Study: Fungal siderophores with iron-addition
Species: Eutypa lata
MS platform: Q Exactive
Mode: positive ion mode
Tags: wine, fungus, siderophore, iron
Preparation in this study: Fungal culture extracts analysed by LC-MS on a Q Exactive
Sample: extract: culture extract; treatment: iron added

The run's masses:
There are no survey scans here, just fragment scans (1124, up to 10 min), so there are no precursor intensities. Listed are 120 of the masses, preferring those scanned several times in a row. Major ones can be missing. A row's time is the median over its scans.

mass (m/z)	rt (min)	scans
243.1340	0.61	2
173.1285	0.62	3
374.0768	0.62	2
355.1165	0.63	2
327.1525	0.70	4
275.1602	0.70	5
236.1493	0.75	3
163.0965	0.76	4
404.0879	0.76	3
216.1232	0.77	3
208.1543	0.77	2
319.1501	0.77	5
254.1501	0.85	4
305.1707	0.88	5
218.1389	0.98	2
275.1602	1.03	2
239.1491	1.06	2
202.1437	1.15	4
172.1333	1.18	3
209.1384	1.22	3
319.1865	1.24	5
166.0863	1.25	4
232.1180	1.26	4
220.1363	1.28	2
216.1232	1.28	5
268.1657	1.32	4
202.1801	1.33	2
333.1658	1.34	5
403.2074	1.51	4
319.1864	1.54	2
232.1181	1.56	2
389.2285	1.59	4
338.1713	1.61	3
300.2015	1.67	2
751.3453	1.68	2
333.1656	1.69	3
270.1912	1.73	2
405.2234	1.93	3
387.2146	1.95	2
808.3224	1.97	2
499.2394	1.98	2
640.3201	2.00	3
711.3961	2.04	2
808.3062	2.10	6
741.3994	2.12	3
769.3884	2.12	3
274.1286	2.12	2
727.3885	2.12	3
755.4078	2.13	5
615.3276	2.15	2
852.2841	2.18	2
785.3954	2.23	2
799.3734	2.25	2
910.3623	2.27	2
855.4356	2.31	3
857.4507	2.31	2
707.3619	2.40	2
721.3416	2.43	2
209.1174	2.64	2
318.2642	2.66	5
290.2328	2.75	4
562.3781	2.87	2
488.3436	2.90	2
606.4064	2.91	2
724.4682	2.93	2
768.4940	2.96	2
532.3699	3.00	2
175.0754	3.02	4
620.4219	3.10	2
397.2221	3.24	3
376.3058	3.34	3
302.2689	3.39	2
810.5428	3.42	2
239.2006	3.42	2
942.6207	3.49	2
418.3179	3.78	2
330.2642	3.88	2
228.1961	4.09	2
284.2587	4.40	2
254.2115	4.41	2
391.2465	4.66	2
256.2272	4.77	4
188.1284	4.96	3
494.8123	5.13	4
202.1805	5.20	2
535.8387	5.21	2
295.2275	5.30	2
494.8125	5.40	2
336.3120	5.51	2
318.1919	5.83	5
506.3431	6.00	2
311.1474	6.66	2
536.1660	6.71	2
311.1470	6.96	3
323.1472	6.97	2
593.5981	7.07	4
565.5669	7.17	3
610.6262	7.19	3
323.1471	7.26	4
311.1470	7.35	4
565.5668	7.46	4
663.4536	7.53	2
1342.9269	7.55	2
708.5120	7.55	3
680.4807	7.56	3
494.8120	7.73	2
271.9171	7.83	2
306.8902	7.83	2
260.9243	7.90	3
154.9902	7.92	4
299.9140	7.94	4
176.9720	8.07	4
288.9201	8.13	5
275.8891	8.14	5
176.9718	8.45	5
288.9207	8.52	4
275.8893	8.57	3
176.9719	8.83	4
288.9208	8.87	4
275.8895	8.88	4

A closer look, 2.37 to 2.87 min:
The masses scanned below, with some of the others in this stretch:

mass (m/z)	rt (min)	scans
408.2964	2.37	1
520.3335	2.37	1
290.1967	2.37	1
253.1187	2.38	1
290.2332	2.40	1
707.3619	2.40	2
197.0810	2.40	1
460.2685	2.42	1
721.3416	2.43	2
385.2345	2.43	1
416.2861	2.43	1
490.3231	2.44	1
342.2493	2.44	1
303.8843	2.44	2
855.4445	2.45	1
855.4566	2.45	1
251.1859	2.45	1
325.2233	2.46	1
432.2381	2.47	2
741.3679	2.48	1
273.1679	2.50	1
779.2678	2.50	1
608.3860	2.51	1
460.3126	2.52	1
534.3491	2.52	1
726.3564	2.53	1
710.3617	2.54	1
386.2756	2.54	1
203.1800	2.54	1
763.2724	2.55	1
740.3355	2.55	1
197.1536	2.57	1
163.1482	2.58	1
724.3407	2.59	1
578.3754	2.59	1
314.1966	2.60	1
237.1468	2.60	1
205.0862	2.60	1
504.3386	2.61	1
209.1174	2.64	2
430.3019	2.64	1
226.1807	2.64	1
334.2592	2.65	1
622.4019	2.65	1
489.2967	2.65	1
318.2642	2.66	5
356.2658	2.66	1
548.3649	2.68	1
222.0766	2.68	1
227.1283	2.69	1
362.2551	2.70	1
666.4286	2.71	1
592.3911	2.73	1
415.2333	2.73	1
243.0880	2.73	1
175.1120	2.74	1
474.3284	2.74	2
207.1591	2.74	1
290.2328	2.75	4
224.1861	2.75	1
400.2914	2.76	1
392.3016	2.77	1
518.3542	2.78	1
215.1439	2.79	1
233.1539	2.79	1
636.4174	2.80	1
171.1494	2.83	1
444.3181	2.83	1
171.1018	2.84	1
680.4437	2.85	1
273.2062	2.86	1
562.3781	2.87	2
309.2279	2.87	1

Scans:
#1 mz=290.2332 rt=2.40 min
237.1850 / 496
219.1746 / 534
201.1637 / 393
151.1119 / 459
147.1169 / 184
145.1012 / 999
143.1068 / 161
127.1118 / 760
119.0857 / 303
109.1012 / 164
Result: Likely formula C15H28O4 ([M+NH4]+, ion C15H32NO4+).
Annotated peaks: m/z 109.1012 C8H13+; m/z 119.0857 C9H11+; m/z 127.1118 C8H15O+; m/z 143.1068 C8H15O2+; m/z 145.1012 C11H13+; m/z 147.1169 C11H15+; m/z 151.1119 C10H15O+; m/z 201.1637 C15H21+; m/z 219.1746 C15H23O+; m/z 237.1850 C15H25O2+ (loss of 2 H2O + NH3)

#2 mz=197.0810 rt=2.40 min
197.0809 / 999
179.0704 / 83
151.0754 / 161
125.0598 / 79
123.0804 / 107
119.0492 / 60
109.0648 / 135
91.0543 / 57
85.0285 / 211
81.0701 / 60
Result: Composition C10H13O4+; not identified further.
Annotated peaks: m/z 81.0701 C6H9+; m/z 85.0285 C4H5O2+; m/z 91.0543 C7H7+; m/z 109.0648 C7H9O+ (loss of C3H4O3); m/z 119.0492 C8H7O+ (loss of C2H6O3); m/z 123.0804 C8H11O+ (loss of C2H2O3); m/z 125.0598 C7H9O2+ (loss of C3H4O2); m/z 151.0754 C9H11O2+ (loss of CH2O2); m/z 179.0704 C10H11O3+ (loss of H2O); m/z 197.0809 C10H13O4+ precursor

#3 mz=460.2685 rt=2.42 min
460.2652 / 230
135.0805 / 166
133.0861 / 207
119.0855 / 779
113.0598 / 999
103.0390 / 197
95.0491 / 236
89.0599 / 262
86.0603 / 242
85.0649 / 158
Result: By mass alone: 135.0805 C9H11O+, 133.0861 C6H13O3+, 119.0855 C9H11+, 113.0598 C6H9O2+, 103.0390 C4H7O3+, 95.0491 C6H7O+, 89.0599 C4H9O2+, 86.0603 C4H8NO+, 85.0649 C5H9O+. Commonly read as 133.0861 (polyethylene glycol unit), 89.0599 (polyethylene glycol unit), though other structures fit. Candidate ion formulas, none certain: C26H38NO6+, score 0.18.

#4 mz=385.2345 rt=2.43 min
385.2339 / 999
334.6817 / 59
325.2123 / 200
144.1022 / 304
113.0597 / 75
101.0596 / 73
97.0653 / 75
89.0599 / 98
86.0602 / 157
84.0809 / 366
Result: Losses from the precursor: C2H4O2 to 325.2123. By mass alone: 144.1022 C7H14NO2+, 113.0597 C6H9O2+, 101.0596 C5H9O2+, 97.0653 C6H9O+, 89.0599 C4H9O2+, 86.0602 C4H8NO+, 84.0809 C5H10N+. Commonly read as 89.0599 (polyethylene glycol unit), 84.0809 (lysine or pipecolate immonium), though other structures fit. Candidate ion formulas, none certain: C19H33N2O6+, score 0.37.

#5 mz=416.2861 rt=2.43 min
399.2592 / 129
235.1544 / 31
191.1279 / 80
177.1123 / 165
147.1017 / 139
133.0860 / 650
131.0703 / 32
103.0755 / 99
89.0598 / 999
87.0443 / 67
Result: Likely formula C18H38O9 ([M+NH4]+, ion C18H42NO9+). Class: Organooxygen compounds.
Chance of each structure for C18H38O9 [M+NH4]+: CC(O)COC(C)COCCOCCOCCOCCOCCOCCO (in silico) (0.13); COCCOCCOCCOCCOCCOCCOCCOCCCO (0.05); COCCOCCOCCOCCOCCOCCOCCOCCOC (0.05); CC(CO)OCC(C)OCCOCCOCCOCCOCCOCCO (in silico) (0.03); none of these (0.74)
Annotated peaks: m/z 87.0443 C4H7O2+; m/z 89.0598 C4H9O2+; m/z 103.0755 C5H11O2+; m/z 133.0860 C6H13O3+; m/z 147.1017 C7H15O3+; m/z 177.1123 C8H17O4+; m/z 191.1279 C9H19O4+; m/z 399.2592 C18H39O9+ (loss of NH3)

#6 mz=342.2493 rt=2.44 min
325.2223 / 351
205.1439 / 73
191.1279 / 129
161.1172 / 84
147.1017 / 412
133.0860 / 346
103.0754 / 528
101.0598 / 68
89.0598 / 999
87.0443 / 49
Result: Likely formula C15H32O7 ([M+NH4]+, ion C15H36NO7+). Class: Organooxygen compounds.
Annotated peaks: m/z 87.0443 C4H7O2+; m/z 89.0598 C4H9O2+; m/z 101.0598 C5H9O2+; m/z 103.0754 C5H11O2+; m/z 133.0860 C6H13O3+; m/z 147.1017 C7H15O3+; m/z 161.1172 C8H17O3+; m/z 325.2223 C15H33O7+ (loss of NH3)

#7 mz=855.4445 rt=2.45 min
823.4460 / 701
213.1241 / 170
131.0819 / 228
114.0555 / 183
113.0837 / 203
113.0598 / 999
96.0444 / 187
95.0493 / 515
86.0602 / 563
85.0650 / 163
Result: By mass alone: 131.0819 C5H11N2O2+, 114.0555 C5H8NO2+, 113.0598 C6H9O2+, 96.0444 C5H6NO+, 95.0493 C6H7O+, 86.0602 C4H8NO+, 85.0650 C5H9O+.

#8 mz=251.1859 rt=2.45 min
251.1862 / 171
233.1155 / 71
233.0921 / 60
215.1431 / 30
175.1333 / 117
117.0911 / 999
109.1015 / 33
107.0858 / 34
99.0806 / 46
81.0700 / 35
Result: Likely formula C12H26O5 ([M+H]+, ion C12H27O5+).
Chance of each structure for C12H26O5 [M+H]+: CC(O)COCC(C)OC(C)COCC(C)O (0.29); Tetrapropylene glycol, CC(O)COC(C)COC(C)COC(C)CO (0.18); CC(O)COC(C)COCC(C)OCC(C)O (0.17); 1-[2-[2-(2-hydroxypropoxy)propoxy]propoxy]propan-2-ol, CC(O)COCC(C)OCC(C)OCC(C)O (0.09); 3-[3-[3-(3-hydroxypropoxy)propoxy]propoxy]propan-1-ol, OCCCOCCCOCCCOCCCO (0.09); none of these (0.18)
Annotated peaks: m/z 99.0806 C6H11O+; m/z 117.0911 C6H13O2+; m/z 175.1333 C9H19O3+ (loss of C3H8O2); m/z 251.1862 C12H27O5+ precursor

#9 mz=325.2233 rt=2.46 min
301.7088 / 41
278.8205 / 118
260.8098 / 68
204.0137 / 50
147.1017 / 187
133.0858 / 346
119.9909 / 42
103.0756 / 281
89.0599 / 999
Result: Elutes with scan 6, and together they fit one molecule, C15H32O7, as [M+NH4]+ there and [M+H]+ here. That would make the ion C15H33O7+.
Annotated peaks: m/z 89.0599 C4H9O2+; m/z 103.0756 C5H11O2+; m/z 133.0858 C6H13O3+; m/z 147.1017 C7H15O3+

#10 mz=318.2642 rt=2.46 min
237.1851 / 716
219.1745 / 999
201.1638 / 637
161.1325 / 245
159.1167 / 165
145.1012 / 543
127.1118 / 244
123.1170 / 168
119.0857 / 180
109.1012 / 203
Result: Ion formula probably C17H36NO4+.
Annotated peaks: m/z 109.1012 C8H13+; m/z 119.0857 C9H11+; m/z 123.1170 C9H15+; m/z 127.1118 C8H15O+; m/z 145.1012 C11H13+; m/z 159.1167 C12H15+; m/z 161.1325 C12H17+; m/z 201.1638 C15H21+; m/z 219.1745 C15H23O+; m/z 237.1851 C15H25O2+

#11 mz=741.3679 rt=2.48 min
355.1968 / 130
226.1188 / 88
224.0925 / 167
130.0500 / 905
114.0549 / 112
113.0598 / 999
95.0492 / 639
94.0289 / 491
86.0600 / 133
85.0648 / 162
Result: Likely formula C33H52N6O13 ([M+H]+, ion C33H53N6O13+).
Annotated peaks: m/z 85.0648 C5H9O+; m/z 86.0600 C4H8NO+; m/z 94.0289 C5H4NO+; m/z 95.0492 C6H7O+; m/z 113.0598 C6H9O2+; m/z 114.0549 C5H8NO2+; m/z 130.0500 C5H8NO3+; m/z 226.1188 C10H16N3O3+

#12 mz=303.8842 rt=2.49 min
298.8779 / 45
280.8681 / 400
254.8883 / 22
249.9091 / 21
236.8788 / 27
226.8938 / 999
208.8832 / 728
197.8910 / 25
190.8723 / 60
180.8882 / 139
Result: Likely inorganic or metal-containing ion.

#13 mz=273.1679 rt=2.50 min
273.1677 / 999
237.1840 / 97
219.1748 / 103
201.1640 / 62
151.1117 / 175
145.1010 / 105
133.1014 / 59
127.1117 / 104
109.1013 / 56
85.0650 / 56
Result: Comes out with scan 8, and the two masses fit one molecule, C12H26O5, as [M+H]+ there and [M+Na]+ here. The ion is then C12H26NaO5+.
Annotated peaks: m/z 85.0650 C5H9O+; m/z 109.1013 C8H13+; m/z 127.1117 C8H15O+; m/z 133.1014 C10H13+; m/z 145.1010 C11H13+; m/z 151.1117 C10H15O+; m/z 273.1677 C12H26NaO5+ precursor

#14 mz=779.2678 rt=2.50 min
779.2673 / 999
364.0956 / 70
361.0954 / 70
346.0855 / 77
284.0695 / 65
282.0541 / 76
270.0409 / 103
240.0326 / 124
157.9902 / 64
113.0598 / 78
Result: By mass alone: 113.0598 C6H9O2+.

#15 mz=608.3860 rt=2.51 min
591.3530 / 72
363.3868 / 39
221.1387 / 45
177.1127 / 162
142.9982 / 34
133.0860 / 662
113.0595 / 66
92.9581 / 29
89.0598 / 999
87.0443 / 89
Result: Level 3: C26H54O14 | [M+NH4]+ | HO-PEG13-OH or isomer | OCCOCCOCCOCCOCCOCCOCCOCCOCCOCCOCCOCCOCCO.
Annotated peaks: m/z 87.0443 C4H7O2+; m/z 89.0598 C4H9O2+; m/z 133.0860 C6H13O3+; m/z 177.1127 C8H17O4+; m/z 221.1387 C10H21O5+

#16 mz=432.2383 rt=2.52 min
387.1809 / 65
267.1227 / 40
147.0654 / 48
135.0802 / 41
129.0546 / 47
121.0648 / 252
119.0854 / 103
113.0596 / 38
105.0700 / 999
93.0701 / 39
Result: Likely formula C24H30O6 ([M+NH4]+, ion C24H34NO6+).
Annotated peaks: m/z 105.0700 C8H9+; m/z 119.0854 C9H11+; m/z 121.0648 C8H9O+; m/z 129.0546 C6H9O3+; m/z 135.0802 C9H11O+; m/z 147.0654 C6H11O4+; m/z 267.1227 C14H19O5+; m/z 387.1809 C22H27O6+ (loss of C2H7N)

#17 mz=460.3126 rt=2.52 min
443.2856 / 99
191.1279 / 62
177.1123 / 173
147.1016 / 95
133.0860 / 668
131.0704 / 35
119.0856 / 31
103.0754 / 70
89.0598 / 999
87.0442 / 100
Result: Likely formula C20H42O10 ([M+NH4]+, ion C20H46NO10+).
Annotated peaks: m/z 87.0442 C4H7O2+; m/z 89.0598 C4H9O2+; m/z 103.0754 C5H11O2+; m/z 133.0860 C6H13O3+; m/z 147.1016 C7H15O3+; m/z 177.1123 C8H17O4+; m/z 191.1279 C9H19O4+; m/z 443.2856 C20H43O10+ (loss of NH3)

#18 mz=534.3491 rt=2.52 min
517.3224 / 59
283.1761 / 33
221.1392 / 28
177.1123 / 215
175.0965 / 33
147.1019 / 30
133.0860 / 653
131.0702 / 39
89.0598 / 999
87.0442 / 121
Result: Likely formula C23H48O12 ([M+NH4]+, ion C23H52NO12+). Class: Organooxygen compounds.
Annotated peaks: m/z 87.0442 C4H7O2+; m/z 89.0598 C4H9O2+; m/z 133.0860 C6H13O3+; m/z 177.1123 C8H17O4+; m/z 517.3224 C23H49O12+ (loss of NH3)

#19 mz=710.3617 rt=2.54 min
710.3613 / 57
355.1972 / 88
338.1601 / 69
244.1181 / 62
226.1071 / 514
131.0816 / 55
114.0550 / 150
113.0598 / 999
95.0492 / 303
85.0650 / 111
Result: Ion formula probably C33H52N5O12+.
Annotated peaks: m/z 85.0650 C5H9O+; m/z 95.0492 C6H7O+; m/z 113.0598 C6H9O2+; m/z 114.0550 C5H8NO2+; m/z 131.0816 C5H11N2O2+; m/z 226.1071 C11H16NO4+; m/z 244.1181 C11H18NO5+; m/z 710.3613 C33H52N5O12+ precursor

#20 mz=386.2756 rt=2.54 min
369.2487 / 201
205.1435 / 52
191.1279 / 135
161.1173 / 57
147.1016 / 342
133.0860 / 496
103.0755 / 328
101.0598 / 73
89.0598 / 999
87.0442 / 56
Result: Likely formula C17H36O8 ([M+NH4]+, ion C17H40NO8+).
Annotated peaks: m/z 87.0442 C4H7O2+; m/z 89.0598 C4H9O2+; m/z 101.0598 C5H9O2+; m/z 103.0755 C5H11O2+; m/z 133.0860 C6H13O3+; m/z 147.1016 C7H15O3+; m/z 161.1173 C8H17O3+; m/z 191.1279 C9H19O4+; m/z 205.1435 C10H21O4+; m/z 369.2487 C17H37O8+ (loss of NH3)

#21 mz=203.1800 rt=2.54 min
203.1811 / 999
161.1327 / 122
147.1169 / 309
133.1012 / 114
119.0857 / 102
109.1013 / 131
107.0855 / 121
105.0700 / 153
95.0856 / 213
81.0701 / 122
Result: Losses from the precursor: C3H6 to 161.1327, C4H8 to 147.1169. By mass alone: 161.1327 C12H17+, 147.1169 C11H15+, 133.1012 C10H13+, 119.0857 C9H11+, 109.1013 C8H13+, 107.0855 C8H11+, 105.0700 C8H9+, 95.0856 C7H11+, 81.0701 C6H9+.

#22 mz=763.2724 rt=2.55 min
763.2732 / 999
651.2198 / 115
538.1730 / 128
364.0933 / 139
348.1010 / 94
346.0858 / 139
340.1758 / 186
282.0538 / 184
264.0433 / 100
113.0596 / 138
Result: By mass alone: 113.0596 C6H9O2+.

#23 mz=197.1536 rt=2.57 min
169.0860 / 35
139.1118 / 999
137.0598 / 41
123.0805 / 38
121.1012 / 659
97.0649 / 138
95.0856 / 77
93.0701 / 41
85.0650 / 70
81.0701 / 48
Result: Likely formula C12H20O2 ([M+H]+, ion C12H21O2+).
Annotated peaks: m/z 81.0701 C6H9+; m/z 85.0650 C5H9O+; m/z 93.0701 C7H9+; m/z 95.0856 C7H11+; m/z 97.0649 C6H9O+; m/z 121.1012 C9H13+ (loss of C3H8O2); m/z 139.1118 C9H15O+ (loss of C3H6O)

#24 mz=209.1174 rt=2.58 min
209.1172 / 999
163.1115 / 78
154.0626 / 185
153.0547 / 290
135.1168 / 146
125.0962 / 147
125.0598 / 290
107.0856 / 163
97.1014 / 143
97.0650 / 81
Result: Composition C12H17O3+; not identified further.
Annotated peaks: m/z 97.0650 C6H9O+; m/z 97.1014 C7H13+; m/z 107.0856 C8H11+; m/z 125.0598 C7H9O2+ (loss of C5H8O); m/z 125.0962 C8H13O+ (loss of C4H4O2); m/z 135.1168 C10H15+ (loss of C2H2O3); m/z 153.0547 C8H9O3+ (loss of C4H8); m/z 154.0626 C8H10O3+•; m/z 163.1115 C11H15O+ (loss of CH2O2); m/z 209.1172 C12H17O3+ precursor

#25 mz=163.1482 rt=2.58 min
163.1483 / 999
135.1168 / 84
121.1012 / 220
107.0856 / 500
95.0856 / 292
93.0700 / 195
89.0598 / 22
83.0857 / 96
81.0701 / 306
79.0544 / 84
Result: Composition C12H19+; not identified further.
Annotated peaks: m/z 79.0544 C6H7+ (loss of C6H12); m/z 81.0701 C6H9+ (loss of C6H10); m/z 83.0857 C6H11+ (loss of C6H8); m/z 93.0700 C7H9+ (loss of C5H10); m/z 95.0856 C7H11+ (loss of C5H8); m/z 107.0856 C8H11+ (loss of C4H8); m/z 121.1012 C9H13+ (loss of C3H6); m/z 135.1168 C10H15+ (loss of C2H4); m/z 163.1483 C12H19+ precursor

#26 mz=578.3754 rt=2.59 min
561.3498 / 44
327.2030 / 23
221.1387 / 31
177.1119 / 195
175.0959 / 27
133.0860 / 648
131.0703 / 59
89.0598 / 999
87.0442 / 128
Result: Likely formula C25H52O13 ([M+NH4]+, ion C25H56NO13+). Class: Organooxygen compounds.
Annotated peaks: m/z 87.0442 C4H7O2+; m/z 89.0598 C4H9O2+; m/z 131.0703 C6H11O3+; m/z 133.0860 C6H13O3+; m/z 177.1119 C8H17O4+; m/z 561.3498 C25H53O13+ (loss of NH3)

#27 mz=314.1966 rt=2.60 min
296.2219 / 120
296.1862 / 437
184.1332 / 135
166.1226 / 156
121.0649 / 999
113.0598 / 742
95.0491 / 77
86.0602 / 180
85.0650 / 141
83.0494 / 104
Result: Composition C16H28NO5+; not identified further.
Annotated peaks: m/z 83.0494 C5H7O+; m/z 85.0650 C5H9O+; m/z 86.0602 C4H8NO+; m/z 95.0491 C6H7O+; m/z 113.0598 C6H9O2+; m/z 121.0649 C8H9O+; m/z 166.1226 C10H16NO+; m/z 184.1332 C10H18NO2+; m/z 296.1862 C16H26NO4+ (loss of H2O)

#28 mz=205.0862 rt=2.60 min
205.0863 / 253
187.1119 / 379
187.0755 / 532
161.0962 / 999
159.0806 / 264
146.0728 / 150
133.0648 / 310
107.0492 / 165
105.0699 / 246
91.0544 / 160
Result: Composition C12H13O3+; not identified further.
Annotated peaks: m/z 91.0544 C7H7+; m/z 105.0699 C8H9+; m/z 107.0492 C7H7O+ (loss of C5H6O2); m/z 133.0648 C9H9O+ (loss of C3H4O2); m/z 146.0728 C10H10O+•; m/z 159.0806 C11H11O+ (loss of CH2O2); m/z 161.0962 C11H13O+ (loss of CO2); m/z 187.0755 C12H11O2+ (loss of H2O); m/z 205.0863 C12H13O3+ precursor

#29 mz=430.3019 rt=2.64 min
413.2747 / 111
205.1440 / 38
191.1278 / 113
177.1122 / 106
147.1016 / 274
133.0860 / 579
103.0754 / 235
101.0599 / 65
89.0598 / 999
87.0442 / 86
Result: Likely formula C19H40O9 ([M+NH4]+, ion C19H44NO9+). Class: Organooxygen compounds.
Annotated peaks: m/z 87.0442 C4H7O2+; m/z 89.0598 C4H9O2+; m/z 101.0599 C5H9O2+; m/z 103.0754 C5H11O2+; m/z 133.0860 C6H13O3+; m/z 147.1016 C7H15O3+; m/z 177.1122 C8H17O4+; m/z 191.1278 C9H19O4+; m/z 413.2747 C19H41O9+ (loss of NH3)

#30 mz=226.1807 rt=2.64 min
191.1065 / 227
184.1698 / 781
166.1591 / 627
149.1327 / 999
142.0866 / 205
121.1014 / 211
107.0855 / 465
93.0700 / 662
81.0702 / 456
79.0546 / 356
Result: Ion formula probably C13H24NO2+. This spectrum alone may not be enough to confirm it.
Annotated peaks: m/z 79.0546 C6H7+; m/z 81.0702 C6H9+; m/z 93.0700 C7H9+; m/z 107.0855 C8H11+; m/z 121.1014 C9H13+; m/z 142.0866 C7H12NO2+ (loss of C6H12); m/z 149.1327 C11H17+ (loss of C2H7NO2); m/z 166.1591 C11H20N+ (loss of C2H4O2); m/z 184.1698 C11H22NO+ (loss of C2H2O)

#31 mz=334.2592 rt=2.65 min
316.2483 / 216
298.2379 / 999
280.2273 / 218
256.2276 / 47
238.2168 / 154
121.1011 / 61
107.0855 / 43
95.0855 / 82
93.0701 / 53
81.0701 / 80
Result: Likely formula C17H35NO5 ([M+H]+, ion C17H36NO5+).
Annotated peaks: m/z 81.0701 C6H9+; m/z 93.0701 C7H9+; m/z 95.0855 C7H11+; m/z 107.0855 C8H11+; m/z 121.1011 C9H13+; m/z 238.2168 C15H28NO+; m/z 256.2276 C15H30NO2+ (loss of C2H6O3); m/z 280.2273 C17H30NO2+ (loss of 3 H2O); m/z 298.2379 C17H32NO3+ (loss of 2 H2O); m/z 316.2483 C17H34NO4+ (loss of H2O)

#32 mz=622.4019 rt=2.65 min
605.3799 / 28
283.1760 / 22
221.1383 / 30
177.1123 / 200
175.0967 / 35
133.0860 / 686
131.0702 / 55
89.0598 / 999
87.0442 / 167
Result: Likely formula C27H56O14 ([M+NH4]+, ion C27H60NO14+).
Annotated peaks: m/z 87.0442 C4H7O2+; m/z 89.0598 C4H9O2+; m/z 131.0702 C6H11O3+; m/z 133.0860 C6H13O3+; m/z 177.1123 C8H17O4+

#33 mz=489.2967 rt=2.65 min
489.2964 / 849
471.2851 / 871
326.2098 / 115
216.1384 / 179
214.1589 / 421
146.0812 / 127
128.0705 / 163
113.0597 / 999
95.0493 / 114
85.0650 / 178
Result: Ion formula probably C27H41N2O6+.
Annotated peaks: m/z 85.0650 C5H9O+; m/z 95.0493 C6H7O+; m/z 113.0597 C6H9O2+; m/z 128.0705 C6H10NO2+; m/z 146.0812 C6H12NO3+; m/z 214.1589 C15H20N+; m/z 216.1384 C14H18NO+; m/z 326.2098 C18H30O5+•; m/z 471.2851 C27H39N2O5+ (loss of H2O); m/z 489.2964 C27H41N2O6+ precursor

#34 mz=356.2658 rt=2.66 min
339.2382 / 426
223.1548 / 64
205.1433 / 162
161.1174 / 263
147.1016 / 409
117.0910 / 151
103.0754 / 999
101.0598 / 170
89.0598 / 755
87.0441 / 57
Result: Likely formula C16H34O7 ([M+NH4]+, ion C16H38NO7+). Class: Organooxygen compounds.
Chance of each structure for C16H34O7 [M+NH4]+: OCCCOCCCOCCCOCCCOCCOCCO (in silico) (0.07); CC(O)COC(C)COC(C)COC(C)COCCOCCO (0.04); none of these (0.89)
Annotated peaks: m/z 87.0441 C4H7O2+; m/z 89.0598 C4H9O2+; m/z 101.0598 C5H9O2+; m/z 103.0754 C5H11O2+; m/z 117.0910 C6H13O2+; m/z 147.1016 C7H15O3+; m/z 161.1174 C8H17O3+; m/z 223.1548 C10H23O5+; m/z 339.2382 C16H35O7+ (loss of NH3)

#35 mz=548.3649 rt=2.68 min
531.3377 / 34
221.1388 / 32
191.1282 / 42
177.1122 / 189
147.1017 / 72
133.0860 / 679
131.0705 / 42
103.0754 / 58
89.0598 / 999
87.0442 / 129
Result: Likely formula C24H50O12 ([M+NH4]+, ion C24H54NO12+). Class: Organooxygen compounds.
Chance of each structure for C24H50O12 [M+NH4]+: CCOCCOCCOCCOCCOCCOCCOCCOCCOCCOCCOCCO (in silico) (0.13); none of these (0.87)
Annotated peaks: m/z 87.0442 C4H7O2+; m/z 89.0598 C4H9O2+; m/z 103.0754 C5H11O2+; m/z 131.0705 C6H11O3+; m/z 133.0860 C6H13O3+; m/z 147.1017 C7H15O3+; m/z 177.1122 C8H17O4+; m/z 191.1282 C9H19O4+

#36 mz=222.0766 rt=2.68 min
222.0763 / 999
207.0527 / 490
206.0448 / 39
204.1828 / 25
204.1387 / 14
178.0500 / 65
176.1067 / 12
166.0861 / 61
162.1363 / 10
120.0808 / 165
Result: Likely formula C11H11NO4 ([M+H]+, ion C11H12NO4+).
Chance of each structure for C11H11NO4 [M+H]+: 3,4-dihydroxy-7-methoxy-1-methylquinolin-2-one, COc1ccc2c(O)c(O)c(=O)n(C)c2c1 (0.13); 4-hydroxy-6,7-dimethoxy-1H-quinolin-2-one, COc1cc2[nH]c(=O)cc(O)c2cc1OC (0.08); 4,7-dihydroxy-3-methoxy-1-methylquinolin-2-one, COc1c(O)c2ccc(O)cc2n(C)c1=O (0.05); 5-hydroxy-6,7-dimethoxy-1H-quinolin-4-one, COc1cc2[nH]ccc(=O)c2c(O)c1OC (0.03); none of these (0.71)
Annotated peaks: m/z 120.0808 C8H10N+; m/z 166.0861 C9H12NO2+ (loss of C2O2); m/z 178.0500 C9H8NO3+ (loss of C2H4O); m/z 206.0448 C10H8NO4+ (loss of CH4); m/z 207.0527 C10H9NO4+•; m/z 222.0763 C11H12NO4+ precursor

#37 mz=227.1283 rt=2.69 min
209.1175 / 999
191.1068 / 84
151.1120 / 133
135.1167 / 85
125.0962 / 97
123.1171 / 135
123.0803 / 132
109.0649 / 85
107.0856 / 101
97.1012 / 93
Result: Likely formula C12H18O4 ([M+H]+, ion C12H19O4+).
Annotated peaks: m/z 97.1012 C7H13+; m/z 107.0856 C8H11+; m/z 109.0649 C7H9O+; m/z 123.0803 C8H11O+; m/z 123.1171 C9H15+; m/z 125.0962 C8H13O+; m/z 135.1167 C10H15+ (loss of C2H4O4); m/z 151.1120 C10H15O+ (loss of C2H4O3); m/z 191.1068 C12H15O2+ (loss of 2 H2O); m/z 209.1175 C12H17O3+ (loss of H2O)

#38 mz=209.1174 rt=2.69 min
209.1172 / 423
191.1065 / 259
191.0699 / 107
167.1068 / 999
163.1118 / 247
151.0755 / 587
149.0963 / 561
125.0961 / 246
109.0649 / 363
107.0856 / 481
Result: Comes out with scan 37, and together they fit one molecule, C12H18O4, as [M+H]+ there and [M+H-H2O]+ here. The ion is then C12H17O3+.
Annotated peaks: m/z 107.0856 C8H11+; m/z 109.0649 C7H9O+; m/z 125.0961 C8H13O+ (loss of C4H4O2); m/z 149.0963 C10H13O+ (loss of C2H4O2); m/z 151.0755 C9H11O2+ (loss of C3H6O); m/z 163.1118 C11H15O+ (loss of CH2O2); m/z 167.1068 C10H15O2+ (loss of C2H2O); m/z 191.1065 C12H15O2+ (loss of H2O); m/z 209.1172 C12H17O3+ precursor

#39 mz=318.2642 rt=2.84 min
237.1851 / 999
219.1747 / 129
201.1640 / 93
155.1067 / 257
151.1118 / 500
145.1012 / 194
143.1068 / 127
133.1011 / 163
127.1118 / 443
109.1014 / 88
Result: Ion formula probably C17H36NO4+.
Annotated peaks: m/z 109.1014 C8H13+; m/z 127.1118 C8H15O+; m/z 133.1011 C10H13+; m/z 143.1068 C8H15O2+; m/z 145.1012 C11H13+; m/z 151.1118 C10H15O+; m/z 155.1067 C9H15O2+; m/z 201.1640 C15H21+; m/z 219.1747 C15H23O+; m/z 237.1851 C15H25O2+

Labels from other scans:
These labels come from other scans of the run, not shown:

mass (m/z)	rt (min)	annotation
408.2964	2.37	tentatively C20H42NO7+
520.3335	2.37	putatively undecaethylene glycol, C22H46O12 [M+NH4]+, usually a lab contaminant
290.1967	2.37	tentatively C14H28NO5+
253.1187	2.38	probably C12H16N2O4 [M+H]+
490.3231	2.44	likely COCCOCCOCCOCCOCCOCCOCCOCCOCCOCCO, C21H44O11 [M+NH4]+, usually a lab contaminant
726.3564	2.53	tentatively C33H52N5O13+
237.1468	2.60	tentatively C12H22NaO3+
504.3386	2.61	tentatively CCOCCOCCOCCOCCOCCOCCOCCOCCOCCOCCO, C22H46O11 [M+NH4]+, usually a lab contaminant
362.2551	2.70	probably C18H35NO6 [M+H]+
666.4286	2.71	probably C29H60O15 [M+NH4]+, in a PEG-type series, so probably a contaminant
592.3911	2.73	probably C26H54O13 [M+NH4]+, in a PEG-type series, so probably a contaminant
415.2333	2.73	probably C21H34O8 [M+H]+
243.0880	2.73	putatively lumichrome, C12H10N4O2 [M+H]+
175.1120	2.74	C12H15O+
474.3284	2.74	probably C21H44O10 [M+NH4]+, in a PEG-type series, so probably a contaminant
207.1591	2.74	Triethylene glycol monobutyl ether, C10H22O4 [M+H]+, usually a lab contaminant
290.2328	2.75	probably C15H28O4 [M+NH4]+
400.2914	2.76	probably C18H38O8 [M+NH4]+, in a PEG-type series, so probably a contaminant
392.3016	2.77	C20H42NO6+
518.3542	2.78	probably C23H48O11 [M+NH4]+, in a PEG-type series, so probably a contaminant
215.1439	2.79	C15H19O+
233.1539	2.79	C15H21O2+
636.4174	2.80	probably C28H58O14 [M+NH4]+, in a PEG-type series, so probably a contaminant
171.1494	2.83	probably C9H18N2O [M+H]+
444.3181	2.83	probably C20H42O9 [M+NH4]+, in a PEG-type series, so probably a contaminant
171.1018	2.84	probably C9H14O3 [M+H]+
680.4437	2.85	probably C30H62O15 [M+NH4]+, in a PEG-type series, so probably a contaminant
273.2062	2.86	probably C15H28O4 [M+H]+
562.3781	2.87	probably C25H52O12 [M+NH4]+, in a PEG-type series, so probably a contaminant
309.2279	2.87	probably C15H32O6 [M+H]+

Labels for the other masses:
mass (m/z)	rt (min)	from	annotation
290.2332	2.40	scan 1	probably C15H28O4 [M+NH4]+
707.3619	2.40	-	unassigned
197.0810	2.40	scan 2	C10H13O4+
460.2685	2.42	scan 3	unassigned
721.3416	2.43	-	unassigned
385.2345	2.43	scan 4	unassigned
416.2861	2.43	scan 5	probably C18H38O9 [M+NH4]+, in a PEG-type series, so probably a contaminant
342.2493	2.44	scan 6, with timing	probably [M+NH4]+ of the molecule that gives 325.2233 (C15H32O7)
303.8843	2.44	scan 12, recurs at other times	probably an inorganic or metal-containing ion (perhaps background, or a peak's tail)
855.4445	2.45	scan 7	unassigned
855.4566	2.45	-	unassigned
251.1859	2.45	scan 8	probably C12H26O5 [M+H]+
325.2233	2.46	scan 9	probably C15H32O7 [M+H]+
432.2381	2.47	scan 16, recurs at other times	probably C24H30O6 [M+NH4]+ (perhaps background, or a peak's tail)
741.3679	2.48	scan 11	probably C33H52N6O13 [M+H]+
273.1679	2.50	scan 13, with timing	probably [M+Na]+ of the molecule that gives 251.1859 (C12H26O5)
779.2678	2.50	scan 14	unassigned
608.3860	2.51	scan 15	tentatively HO-PEG13-OH or an isomer, C26H54O14 [M+NH4]+, usually a lab contaminant
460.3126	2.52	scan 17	probably C20H42O10 [M+NH4]+, in a PEG-type series, so probably a contaminant
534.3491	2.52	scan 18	probably C23H48O12 [M+NH4]+, in a PEG-type series, so probably a contaminant
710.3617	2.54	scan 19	tentatively C33H52N5O12+
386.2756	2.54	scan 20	probably C17H36O8 [M+NH4]+, in a PEG-type series, so probably a contaminant
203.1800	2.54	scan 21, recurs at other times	unassigned (perhaps background, or a peak's tail)
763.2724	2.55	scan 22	unassigned
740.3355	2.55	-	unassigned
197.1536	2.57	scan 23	probably C12H20O2 [M+H]+
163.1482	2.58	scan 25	C12H19+
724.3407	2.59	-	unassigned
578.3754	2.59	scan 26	probably C25H52O13 [M+NH4]+, in a PEG-type series, so probably a contaminant
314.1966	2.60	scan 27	C16H28NO5+
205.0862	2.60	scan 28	C12H13O3+
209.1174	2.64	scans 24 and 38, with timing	probably [M+H-H2O]+ of the molecule that gives 227.1283 (C12H18O4)
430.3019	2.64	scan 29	probably C19H40O9 [M+NH4]+, in a PEG-type series, so probably a contaminant
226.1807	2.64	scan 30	tentatively C13H24NO2+
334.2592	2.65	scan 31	probably C17H35NO5 [M+H]+
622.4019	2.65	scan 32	probably C27H56O14 [M+NH4]+, in a PEG-type series, so probably a contaminant
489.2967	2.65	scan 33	tentatively C27H41N2O6+
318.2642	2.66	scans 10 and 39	tentatively C17H36NO4+
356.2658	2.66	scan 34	probably C16H34O7 [M+NH4]+, in a PEG-type series, so probably a contaminant
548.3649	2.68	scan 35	probably C24H50O12 [M+NH4]+, in a PEG-type series, so probably a contaminant
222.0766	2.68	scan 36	probably C11H11NO4 [M+H]+
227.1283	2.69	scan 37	probably C12H18O4 [M+H]+
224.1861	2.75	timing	probably [M+NH4]+ of the molecule that gives 207.1591 (Triethylene glycol monobutyl ether), usually a lab contaminant

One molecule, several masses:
- At 2.45 min, 2 masses probably come from one molecule, C12H26O5: 251.1859 [M+H]+ and 273.1679 [M+Na]+.
- At 2.46 min, 2 masses probably come from one molecule, C15H32O7: 325.2233 [M+H]+ and 342.2493 [M+NH4]+.
- At 2.69 min, 2 masses probably come from one molecule, C12H18O4: 227.1283 [M+H]+ and 209.1174 [M+H-H2O]+.
- At 2.74 min, 2 masses probably come from one molecule, Triethylene glycol monobutyl ether (C10H22O4), usually a lab contaminant: 207.1591 [M+H]+ and 224.1861 [M+NH4]+.